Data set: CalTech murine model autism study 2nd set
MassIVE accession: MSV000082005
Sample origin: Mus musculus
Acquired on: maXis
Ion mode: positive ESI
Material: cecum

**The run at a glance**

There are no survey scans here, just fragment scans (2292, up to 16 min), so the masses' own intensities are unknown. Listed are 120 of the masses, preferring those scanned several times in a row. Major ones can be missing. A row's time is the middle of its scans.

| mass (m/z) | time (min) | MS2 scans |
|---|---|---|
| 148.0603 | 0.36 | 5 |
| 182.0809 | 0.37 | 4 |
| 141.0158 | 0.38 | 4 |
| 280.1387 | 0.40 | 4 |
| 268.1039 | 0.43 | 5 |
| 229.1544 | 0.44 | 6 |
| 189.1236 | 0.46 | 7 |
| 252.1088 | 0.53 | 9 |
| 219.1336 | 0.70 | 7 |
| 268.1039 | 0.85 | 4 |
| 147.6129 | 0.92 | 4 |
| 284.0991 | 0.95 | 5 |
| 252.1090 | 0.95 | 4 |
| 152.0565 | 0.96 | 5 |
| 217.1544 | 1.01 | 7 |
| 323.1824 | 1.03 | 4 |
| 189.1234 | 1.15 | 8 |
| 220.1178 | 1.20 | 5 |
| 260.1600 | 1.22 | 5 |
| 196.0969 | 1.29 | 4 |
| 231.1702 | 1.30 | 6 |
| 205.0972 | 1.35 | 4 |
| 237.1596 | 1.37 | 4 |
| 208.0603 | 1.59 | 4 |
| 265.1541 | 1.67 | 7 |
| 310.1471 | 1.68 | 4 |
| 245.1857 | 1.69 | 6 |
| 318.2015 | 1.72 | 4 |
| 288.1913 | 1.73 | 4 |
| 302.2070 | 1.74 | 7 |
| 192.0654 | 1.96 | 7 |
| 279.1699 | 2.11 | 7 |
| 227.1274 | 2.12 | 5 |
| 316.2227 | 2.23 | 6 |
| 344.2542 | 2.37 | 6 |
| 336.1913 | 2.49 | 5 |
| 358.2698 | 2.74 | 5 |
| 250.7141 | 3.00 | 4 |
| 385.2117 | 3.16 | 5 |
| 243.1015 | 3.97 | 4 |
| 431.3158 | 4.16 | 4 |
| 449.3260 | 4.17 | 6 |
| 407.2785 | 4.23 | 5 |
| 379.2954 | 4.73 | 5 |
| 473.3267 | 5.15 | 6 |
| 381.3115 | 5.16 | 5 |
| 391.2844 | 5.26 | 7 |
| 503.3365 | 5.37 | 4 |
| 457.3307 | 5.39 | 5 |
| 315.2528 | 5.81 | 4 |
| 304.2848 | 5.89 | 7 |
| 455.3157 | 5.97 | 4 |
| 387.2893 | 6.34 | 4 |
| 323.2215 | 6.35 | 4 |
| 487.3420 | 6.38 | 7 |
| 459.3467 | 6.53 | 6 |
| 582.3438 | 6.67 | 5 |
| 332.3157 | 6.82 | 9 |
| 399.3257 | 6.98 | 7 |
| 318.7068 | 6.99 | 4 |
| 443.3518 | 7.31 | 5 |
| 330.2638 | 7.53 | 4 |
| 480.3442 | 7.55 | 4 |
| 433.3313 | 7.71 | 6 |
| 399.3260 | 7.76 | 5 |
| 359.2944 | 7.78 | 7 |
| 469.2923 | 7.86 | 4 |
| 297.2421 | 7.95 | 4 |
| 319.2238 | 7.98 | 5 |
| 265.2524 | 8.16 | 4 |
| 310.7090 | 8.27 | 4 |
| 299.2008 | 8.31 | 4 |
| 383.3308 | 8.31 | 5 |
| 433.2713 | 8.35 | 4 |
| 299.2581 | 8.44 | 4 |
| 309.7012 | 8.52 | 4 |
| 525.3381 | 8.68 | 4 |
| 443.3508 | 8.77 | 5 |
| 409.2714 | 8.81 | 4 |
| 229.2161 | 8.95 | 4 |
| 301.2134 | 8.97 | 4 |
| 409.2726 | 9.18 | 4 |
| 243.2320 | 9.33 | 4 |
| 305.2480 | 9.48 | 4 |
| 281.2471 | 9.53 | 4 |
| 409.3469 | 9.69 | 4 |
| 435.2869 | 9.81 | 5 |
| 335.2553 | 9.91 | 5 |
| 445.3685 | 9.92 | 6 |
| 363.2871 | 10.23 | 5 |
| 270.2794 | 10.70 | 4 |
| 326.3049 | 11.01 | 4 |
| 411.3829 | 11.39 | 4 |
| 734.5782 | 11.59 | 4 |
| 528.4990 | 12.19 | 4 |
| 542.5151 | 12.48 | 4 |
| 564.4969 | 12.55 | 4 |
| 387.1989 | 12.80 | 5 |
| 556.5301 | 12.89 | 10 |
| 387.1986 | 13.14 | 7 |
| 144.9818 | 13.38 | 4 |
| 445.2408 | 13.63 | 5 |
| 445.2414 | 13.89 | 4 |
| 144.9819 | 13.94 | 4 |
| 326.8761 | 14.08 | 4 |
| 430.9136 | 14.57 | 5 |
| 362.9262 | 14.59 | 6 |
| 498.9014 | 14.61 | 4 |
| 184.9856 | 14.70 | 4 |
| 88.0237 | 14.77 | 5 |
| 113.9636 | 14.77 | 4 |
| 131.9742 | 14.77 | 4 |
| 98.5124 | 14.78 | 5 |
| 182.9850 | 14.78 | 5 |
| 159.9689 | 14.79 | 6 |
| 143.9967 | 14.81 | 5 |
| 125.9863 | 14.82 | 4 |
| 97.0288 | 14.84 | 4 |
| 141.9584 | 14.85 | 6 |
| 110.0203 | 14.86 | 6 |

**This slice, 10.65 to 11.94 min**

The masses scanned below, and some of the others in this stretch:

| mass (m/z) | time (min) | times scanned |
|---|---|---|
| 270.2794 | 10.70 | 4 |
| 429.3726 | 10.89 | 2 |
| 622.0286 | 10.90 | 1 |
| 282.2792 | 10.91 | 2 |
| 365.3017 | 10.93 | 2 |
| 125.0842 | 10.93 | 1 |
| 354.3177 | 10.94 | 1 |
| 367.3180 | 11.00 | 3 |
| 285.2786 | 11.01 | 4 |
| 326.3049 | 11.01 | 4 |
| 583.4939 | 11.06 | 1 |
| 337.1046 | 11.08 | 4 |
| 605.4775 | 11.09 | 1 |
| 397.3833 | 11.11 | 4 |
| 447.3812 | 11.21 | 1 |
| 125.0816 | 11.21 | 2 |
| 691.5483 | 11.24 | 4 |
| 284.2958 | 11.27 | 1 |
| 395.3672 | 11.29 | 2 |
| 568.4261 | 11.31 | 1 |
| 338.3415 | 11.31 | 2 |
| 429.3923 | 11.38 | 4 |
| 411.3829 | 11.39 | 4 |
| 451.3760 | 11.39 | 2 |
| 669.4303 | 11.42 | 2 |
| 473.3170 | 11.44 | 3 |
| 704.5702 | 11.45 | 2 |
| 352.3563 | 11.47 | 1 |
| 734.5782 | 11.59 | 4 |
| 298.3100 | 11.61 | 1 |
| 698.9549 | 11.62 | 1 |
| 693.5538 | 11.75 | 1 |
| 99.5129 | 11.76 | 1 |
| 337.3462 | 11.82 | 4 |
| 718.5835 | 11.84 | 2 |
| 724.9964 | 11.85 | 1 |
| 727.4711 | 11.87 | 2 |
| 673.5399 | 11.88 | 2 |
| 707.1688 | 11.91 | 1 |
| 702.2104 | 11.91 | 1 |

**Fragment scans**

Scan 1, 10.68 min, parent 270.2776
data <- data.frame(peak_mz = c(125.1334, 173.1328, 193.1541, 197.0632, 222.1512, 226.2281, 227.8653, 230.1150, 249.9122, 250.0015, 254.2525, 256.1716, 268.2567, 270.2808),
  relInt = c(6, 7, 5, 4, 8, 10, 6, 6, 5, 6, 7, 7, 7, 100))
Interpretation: Best ion formula, uncertain: C17H36NO+. This scan alone may not settle the call.

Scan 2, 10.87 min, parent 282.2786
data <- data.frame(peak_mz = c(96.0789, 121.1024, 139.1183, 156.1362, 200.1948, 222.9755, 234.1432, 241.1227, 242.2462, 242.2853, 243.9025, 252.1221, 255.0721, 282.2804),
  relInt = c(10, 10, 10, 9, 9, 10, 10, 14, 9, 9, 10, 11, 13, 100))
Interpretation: Best ion formula, uncertain: C18H36NO+. This scan alone may not settle the call.

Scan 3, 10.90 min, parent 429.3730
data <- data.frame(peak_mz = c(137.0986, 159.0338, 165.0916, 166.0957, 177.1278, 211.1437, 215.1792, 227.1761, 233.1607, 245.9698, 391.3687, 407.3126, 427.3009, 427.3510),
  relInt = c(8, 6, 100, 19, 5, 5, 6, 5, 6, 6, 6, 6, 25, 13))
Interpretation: Fragment formulas: 215.1792 C16H23+, 165.0916 C10H13O2+. Ion formula C29H49O2+; adduct and structure open.

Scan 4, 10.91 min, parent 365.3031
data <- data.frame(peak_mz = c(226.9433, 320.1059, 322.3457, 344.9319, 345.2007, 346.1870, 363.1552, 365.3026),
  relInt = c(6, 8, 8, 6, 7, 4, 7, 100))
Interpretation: Ion formula C21H42NaO3+; adduct and structure open. Another ion of the same compound would help confirm this.

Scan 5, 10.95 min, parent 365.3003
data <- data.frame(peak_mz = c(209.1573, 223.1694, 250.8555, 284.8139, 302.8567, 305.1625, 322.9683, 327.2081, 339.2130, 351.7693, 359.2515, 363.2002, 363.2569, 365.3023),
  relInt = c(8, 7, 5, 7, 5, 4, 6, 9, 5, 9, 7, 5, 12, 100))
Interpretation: Best ion formula, uncertain: C21H42NaO3+. Another ion of the same compound would help confirm this.

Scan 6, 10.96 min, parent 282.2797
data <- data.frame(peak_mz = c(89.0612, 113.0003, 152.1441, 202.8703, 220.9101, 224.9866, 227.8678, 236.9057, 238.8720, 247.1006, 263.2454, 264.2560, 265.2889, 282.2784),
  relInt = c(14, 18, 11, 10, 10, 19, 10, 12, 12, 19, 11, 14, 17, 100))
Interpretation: Best ion formula, uncertain: C18H36NO+. This scan alone may not settle the call.

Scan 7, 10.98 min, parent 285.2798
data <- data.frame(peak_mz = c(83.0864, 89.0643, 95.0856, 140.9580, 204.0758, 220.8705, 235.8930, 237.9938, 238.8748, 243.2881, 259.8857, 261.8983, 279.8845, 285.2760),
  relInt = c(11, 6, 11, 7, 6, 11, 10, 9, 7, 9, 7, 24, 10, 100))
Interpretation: Low-mass fragments fit 83.0864 C6H11+. Formula: undetermined. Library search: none.

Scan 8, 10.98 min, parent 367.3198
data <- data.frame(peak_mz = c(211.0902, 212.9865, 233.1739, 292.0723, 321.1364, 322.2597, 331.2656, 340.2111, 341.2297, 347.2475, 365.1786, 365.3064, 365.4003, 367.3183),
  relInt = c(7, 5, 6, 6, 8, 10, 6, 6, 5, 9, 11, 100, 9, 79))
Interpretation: Best ion formula, uncertain: C21H44NaO3+. This scan alone may not settle the call. Some main peaks are unassigned, so the spectrum may be mixed.

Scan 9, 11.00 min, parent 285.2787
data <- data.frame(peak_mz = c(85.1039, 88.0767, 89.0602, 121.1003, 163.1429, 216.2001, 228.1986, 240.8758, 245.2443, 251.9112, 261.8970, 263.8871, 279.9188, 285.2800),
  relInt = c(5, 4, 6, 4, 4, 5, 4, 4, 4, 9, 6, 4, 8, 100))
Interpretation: Best ion formula, uncertain: C18H37O2+.

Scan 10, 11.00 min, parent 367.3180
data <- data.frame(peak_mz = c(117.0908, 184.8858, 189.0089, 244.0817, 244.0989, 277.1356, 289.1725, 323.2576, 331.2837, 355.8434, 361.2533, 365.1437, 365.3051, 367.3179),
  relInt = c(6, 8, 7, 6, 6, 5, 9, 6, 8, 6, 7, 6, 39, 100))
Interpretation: Best ion formula, uncertain: C21H44NaO3+. This scan alone may not settle the call.

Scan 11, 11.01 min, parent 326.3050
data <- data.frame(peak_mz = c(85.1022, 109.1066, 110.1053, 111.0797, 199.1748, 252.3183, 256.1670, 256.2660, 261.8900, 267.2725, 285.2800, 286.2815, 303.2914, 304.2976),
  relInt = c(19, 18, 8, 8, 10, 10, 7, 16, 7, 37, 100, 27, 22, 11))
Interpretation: Assigned product ions: 285.2800 C18H37O2+, 111.0797 C7H11O+, 85.1022 C6H13+. Ion formula C20H40NO2+; adduct and structure open.

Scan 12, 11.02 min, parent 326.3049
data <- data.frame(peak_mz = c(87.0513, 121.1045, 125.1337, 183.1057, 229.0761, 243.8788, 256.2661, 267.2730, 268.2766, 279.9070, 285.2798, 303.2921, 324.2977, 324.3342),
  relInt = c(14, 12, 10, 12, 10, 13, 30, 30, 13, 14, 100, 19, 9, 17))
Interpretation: Fragments: 285.2798 C18H37O2+, 125.1337 C9H17+. Ion formula C20H40NO2+; adduct and structure open.

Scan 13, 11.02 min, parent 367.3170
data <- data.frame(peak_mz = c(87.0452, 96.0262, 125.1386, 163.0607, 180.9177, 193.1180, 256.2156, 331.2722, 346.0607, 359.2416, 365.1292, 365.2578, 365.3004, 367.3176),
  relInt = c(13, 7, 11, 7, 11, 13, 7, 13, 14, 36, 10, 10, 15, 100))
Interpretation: Best ion formula, uncertain: C21H44NaO3+. This scan alone may not settle the call.

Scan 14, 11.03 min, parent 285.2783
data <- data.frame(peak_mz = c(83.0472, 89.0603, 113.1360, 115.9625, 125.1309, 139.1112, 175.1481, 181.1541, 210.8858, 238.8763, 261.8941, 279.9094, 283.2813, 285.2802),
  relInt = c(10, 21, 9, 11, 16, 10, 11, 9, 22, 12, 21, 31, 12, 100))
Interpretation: Ion formula C18H37O2+; adduct and structure open. This scan alone may not settle the call.

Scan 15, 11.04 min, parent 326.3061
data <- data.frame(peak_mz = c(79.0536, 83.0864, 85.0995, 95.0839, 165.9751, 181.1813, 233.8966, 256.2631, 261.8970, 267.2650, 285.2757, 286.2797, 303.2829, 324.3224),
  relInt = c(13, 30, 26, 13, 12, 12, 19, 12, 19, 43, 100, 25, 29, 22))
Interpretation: Peaks explained: 256.2631 C16H34NO+, 83.0864 C6H11+, 79.0536 C6H7+. Ion formula C20H40NO2+; adduct and structure open. Some main peaks are unassigned, so the spectrum may be mixed.

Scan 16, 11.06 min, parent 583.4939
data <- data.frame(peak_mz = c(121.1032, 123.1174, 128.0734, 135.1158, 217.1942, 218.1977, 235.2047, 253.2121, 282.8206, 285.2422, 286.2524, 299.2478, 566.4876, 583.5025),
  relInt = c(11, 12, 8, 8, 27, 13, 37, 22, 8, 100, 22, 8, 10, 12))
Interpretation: Fragments: 285.2422 C17H33O3+, 235.2047 C16H27O+, 217.1942 C16H25+. Best ion formula, uncertain: C35H67O6+.
Candidates for C35H66O6 [M+H]+, with the chance of each:
  CCCCCCCCCCCCCCC(O)C(O)CCCCCCC(O)CCCCCC(O)CC1=CC(C)OC1=O: 7%
  something else: 93%

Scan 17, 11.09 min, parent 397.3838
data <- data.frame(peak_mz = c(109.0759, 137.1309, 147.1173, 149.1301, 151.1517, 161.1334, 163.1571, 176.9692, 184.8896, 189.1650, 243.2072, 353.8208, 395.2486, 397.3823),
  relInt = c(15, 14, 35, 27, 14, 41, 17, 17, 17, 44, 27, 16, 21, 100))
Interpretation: Assigned ions: 189.1650 C14H21+, 161.1334 C12H17+, 147.1173 C11H15+. Best ion formula, uncertain: C29H49+. Some main peaks are unassigned, so the spectrum may be mixed.

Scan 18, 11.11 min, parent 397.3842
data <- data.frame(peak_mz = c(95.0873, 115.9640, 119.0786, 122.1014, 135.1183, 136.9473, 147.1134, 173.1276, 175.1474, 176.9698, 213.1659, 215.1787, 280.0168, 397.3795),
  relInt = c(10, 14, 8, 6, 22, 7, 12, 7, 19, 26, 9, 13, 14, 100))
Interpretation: Ion formula C29H49+; adduct and structure open. This scan alone may not settle the call.

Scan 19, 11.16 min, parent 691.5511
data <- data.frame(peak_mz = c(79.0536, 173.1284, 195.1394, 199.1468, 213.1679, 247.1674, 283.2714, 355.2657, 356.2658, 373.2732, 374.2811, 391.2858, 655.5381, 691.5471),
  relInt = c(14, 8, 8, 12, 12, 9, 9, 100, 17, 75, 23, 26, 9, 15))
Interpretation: Fragments: 391.2858 C24H39O4+, 373.2732 C24H37O3+, 355.2657 C24H35O2+. Best ion formula, uncertain: C42H75O7+.

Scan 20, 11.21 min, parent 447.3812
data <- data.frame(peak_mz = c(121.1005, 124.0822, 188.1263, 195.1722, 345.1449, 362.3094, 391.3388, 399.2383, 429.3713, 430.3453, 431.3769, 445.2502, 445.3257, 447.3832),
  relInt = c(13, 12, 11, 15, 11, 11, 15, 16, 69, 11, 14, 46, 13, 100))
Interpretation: Neutral losses: H2O to 429.3713. Fragment formulas: 429.3713 C29H49O2+, 121.1005 C9H13+. Best ion formula, uncertain: C29H51O3+.

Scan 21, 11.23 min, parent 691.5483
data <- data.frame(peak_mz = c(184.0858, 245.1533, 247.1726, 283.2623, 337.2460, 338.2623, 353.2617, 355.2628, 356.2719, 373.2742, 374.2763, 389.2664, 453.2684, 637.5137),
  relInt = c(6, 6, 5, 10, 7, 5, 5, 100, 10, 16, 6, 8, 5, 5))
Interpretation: Best ion formula, uncertain: C42H75O7+. This scan alone may not settle the call.

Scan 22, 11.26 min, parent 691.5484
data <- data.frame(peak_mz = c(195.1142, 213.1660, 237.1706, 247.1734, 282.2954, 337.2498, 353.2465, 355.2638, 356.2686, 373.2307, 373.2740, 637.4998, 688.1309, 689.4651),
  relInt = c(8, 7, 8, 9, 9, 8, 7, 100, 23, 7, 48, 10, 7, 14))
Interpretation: Best ion formula, uncertain: C42H75O7+. This scan alone may not settle the call.

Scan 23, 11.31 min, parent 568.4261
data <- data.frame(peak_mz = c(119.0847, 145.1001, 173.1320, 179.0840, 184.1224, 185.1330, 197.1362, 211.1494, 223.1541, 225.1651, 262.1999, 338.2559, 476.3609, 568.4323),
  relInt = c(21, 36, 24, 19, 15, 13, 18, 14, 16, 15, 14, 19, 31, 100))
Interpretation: Formula: undetermined. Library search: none.

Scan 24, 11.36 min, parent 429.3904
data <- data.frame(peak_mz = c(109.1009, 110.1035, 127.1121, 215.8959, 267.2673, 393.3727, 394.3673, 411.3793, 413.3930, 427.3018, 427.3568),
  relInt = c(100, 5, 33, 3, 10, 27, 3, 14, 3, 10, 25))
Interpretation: Peaks explained: 393.3727 C26H49O2+, 267.2673 C18H35O+, 127.1121 C8H15O+, 109.1009 C8H13+. C26H53O4+; most likely C26H52O4 as [M+H]+. No structure assigned. Likely class: Fatty Acyls.

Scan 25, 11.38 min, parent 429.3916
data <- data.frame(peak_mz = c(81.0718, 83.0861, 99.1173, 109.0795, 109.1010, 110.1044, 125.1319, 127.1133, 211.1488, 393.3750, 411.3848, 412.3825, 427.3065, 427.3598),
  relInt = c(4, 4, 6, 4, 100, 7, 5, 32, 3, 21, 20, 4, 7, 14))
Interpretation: Assigned product ions: 411.3848 C26H51O3+, 393.3750 C26H49O2+, 125.1319 C9H17+, 109.1010 C8H13+, 99.1173 C7H15+. C26H53O4+; most likely C26H52O4 as [M+H]+. No structure assigned. Likely class: Fatty Acyls.

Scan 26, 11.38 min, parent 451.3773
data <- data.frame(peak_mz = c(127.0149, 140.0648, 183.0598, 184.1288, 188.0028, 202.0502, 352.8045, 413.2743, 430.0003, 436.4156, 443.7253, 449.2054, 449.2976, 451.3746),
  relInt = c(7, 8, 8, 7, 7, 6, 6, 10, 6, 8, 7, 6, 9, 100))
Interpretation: Appears at about the same time as scan 24, and together they fit one molecule, C26H52O4, as [M+H]+ there and [M+Na]+ here. So this ion is probably C26H52NaO4+.

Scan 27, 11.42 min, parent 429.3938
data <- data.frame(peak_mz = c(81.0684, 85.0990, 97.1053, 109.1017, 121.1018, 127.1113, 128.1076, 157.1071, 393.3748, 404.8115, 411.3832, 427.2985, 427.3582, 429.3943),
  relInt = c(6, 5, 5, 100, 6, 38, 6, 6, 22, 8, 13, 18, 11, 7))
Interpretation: Fragments: 393.3748 C26H49O2+, 127.1113 C8H15O+, 109.1017 C8H13+. Ion formula C26H53O4+; adduct and structure open.

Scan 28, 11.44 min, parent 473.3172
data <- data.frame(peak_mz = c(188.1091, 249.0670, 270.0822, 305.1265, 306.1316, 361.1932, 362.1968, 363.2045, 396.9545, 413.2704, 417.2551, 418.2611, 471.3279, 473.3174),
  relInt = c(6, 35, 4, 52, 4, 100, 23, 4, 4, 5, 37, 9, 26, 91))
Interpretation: Fragment formulas: 417.2551 C25H38O3P+, 361.1932 C21H30O3P+, 249.0670 C13H14O3P+. C29H46O3P+; most likely C29H45O3P as [M+H]+. No structure assigned. Likely class: Benzene and substituted derivatives.
Candidates for C29H45O3P [M+H]+, with the chance of each:
  CC(C)(C)c1ccc(OP(C)(=O)Oc2ccc(C(C)(C)C)cc2C(C)(C)C)c(C(C)(C)C)c1: 25%
  bis(2,4-ditert-butylphenyl) methyl phosphite, COP(Oc1ccc(C(C)(C)C)cc1C(C)(C)C)Oc1ccc(C(C)(C)C)cc1C(C)(C)C: 14%
  Cc1cc(C(C)(C)C)c(OP(O)Oc2ccc(C(C)(C)C)cc2C(C)(C)C)c(C(C)(C)C)c1: 11%
  something else: 50%

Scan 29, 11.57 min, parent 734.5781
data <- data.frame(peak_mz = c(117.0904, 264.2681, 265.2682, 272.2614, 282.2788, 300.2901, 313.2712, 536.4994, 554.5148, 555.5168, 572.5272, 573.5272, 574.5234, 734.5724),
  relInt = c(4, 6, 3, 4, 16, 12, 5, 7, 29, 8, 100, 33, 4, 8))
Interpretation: Assigned ions: 573.5272 C38H69O3+, 572.5272 C34H70NO5+, 554.5148 C34H68NO4+. C40H80NO10+; most likely C40H79NO10 as [M+H]+. No structure assigned. Likely class: Sphingolipids.

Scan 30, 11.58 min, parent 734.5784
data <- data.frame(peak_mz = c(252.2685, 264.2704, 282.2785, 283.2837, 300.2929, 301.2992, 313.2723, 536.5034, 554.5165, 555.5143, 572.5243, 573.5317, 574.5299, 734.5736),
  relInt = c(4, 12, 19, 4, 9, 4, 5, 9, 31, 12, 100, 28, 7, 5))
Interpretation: Assigned product ions: 572.5243 C34H70NO5+, 555.5143 C38H67O2+, 554.5165 C34H68NO4+, 536.5034 C34H66NO3+, 282.2785 C18H36NO+, 264.2704 C18H34N+. C40H80NO10+; most likely C40H79NO10 as [M+H]+. No structure assigned.

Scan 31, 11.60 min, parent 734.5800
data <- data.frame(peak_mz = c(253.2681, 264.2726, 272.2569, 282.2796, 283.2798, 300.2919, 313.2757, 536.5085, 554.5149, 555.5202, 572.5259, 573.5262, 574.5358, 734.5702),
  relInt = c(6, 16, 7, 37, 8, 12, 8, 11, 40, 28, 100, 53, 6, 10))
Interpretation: Peaks explained: 573.5262 C38H69O3+, 572.5259 C34H70NO5+, 554.5149 C34H68NO4+. C40H80NO10+; most likely C40H79NO10 as [M+H]+. No structure assigned. Likely class: Sphingolipids.

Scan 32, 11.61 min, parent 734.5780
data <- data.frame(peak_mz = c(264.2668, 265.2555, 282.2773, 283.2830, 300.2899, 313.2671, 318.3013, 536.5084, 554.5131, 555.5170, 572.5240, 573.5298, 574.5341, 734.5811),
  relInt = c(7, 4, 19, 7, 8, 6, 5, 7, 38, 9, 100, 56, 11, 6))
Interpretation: Peaks explained: 572.5240 C34H70NO5+, 554.5131 C34H68NO4+, 300.2899 C18H38NO2+, 282.2773 C18H36NO+. C40H80NO10+; most likely C40H79NO10 as [M+H]+. No structure assigned. Likely class: Sphingolipids.

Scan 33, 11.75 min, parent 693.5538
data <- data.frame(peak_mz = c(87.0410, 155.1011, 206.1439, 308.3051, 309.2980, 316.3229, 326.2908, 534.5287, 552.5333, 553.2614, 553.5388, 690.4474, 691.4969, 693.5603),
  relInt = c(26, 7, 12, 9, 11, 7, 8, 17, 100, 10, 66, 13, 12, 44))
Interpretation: Neutral losses: C2H8NO4P to 552.5333. Fragments: 552.5333 C35H70NO3+, 316.3229 C19H42NO2+. A weak lead: PE-Cer 35:0;O3, C37H77N2O7P, [M+H]+.

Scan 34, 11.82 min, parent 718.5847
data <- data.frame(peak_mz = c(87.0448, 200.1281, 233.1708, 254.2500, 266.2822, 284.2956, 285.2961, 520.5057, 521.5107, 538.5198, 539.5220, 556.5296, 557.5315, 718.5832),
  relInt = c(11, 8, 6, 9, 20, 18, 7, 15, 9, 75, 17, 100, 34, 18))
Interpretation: [M+H]+ of HexCer 34:0;O3, C40H79NO9.

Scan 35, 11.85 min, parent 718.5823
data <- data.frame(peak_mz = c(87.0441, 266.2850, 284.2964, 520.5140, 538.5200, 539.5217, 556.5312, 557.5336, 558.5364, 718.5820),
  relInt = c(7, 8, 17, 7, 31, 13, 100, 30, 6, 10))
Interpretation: Peaks explained: 556.5312 C34H70NO4+, 538.5200 C34H68NO3+. [M+H]+ of HexCer 34:0;O3, C40H79NO9.

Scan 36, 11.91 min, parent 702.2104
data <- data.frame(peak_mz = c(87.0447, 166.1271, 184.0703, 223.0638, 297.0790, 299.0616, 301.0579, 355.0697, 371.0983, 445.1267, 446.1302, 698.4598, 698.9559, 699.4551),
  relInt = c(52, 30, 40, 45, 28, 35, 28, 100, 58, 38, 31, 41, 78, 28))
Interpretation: Likely siloxane background ion. This scan alone may not settle the call.

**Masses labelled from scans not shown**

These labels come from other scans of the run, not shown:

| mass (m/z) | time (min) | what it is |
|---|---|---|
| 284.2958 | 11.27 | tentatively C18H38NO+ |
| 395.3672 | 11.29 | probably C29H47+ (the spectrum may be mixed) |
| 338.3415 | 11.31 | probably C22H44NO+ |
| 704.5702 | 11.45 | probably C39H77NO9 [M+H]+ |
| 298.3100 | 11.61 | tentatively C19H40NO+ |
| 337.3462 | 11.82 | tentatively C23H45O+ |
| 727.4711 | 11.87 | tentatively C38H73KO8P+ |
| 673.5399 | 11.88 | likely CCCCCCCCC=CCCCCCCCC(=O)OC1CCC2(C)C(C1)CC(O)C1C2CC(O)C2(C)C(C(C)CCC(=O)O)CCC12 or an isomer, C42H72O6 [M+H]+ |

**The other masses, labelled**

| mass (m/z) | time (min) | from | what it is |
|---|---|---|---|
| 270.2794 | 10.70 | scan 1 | tentatively C17H36NO+ |
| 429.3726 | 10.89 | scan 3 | C29H49O2+ |
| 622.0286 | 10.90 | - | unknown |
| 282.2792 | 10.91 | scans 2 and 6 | tentatively C18H36NO+ |
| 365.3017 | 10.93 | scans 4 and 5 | probably C21H42NaO3+ |
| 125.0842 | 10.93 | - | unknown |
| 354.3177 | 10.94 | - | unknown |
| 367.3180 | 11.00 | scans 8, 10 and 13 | tentatively C21H44NaO3+ (the spectrum may be mixed) |
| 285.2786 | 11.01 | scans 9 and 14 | tentatively C18H37O2+ |
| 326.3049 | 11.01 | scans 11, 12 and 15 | probably C20H40NO2+ |
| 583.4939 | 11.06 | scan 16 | tentatively C35H67O6+ |
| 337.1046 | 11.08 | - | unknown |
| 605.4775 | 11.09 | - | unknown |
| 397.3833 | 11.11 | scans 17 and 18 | tentatively C29H49+ (the spectrum may be mixed) |
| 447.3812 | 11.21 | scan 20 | tentatively C29H51O3+ |
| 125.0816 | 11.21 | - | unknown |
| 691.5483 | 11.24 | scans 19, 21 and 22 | tentatively C42H75O7+ |
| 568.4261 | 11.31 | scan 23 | unknown |
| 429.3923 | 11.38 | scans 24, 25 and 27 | probably C26H52O4 [M+H]+ |
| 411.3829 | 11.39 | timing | probably [M+H-H2O]+ of the molecule that gives 429.3923 (C26H52O4) |
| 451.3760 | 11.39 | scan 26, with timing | probably [M+Na]+ of the molecule that gives 429.3923 (C26H52O4) |
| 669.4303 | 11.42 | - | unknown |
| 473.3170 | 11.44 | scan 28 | probably C29H45O3P [M+H]+ |
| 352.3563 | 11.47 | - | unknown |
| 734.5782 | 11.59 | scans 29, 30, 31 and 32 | probably C40H79NO10 [M+H]+ |
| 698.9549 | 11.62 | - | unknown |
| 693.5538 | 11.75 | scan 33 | tentatively PE-Cer 35:0;O3, C37H77N2O7P [M+H]+ |
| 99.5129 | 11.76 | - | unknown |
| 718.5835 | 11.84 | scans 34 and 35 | HexCer 34:0;O3, C40H79NO9 [M+H]+ |
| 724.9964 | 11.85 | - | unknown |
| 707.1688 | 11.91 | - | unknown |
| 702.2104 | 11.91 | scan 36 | probably a siloxane background ion |

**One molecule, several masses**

- At 11.38 min, 3 masses probably come from one molecule, C26H52O4: 429.3923 [M+H]+, 451.3760 [M+Na]+ and 411.3829 [M+H-H2O]+.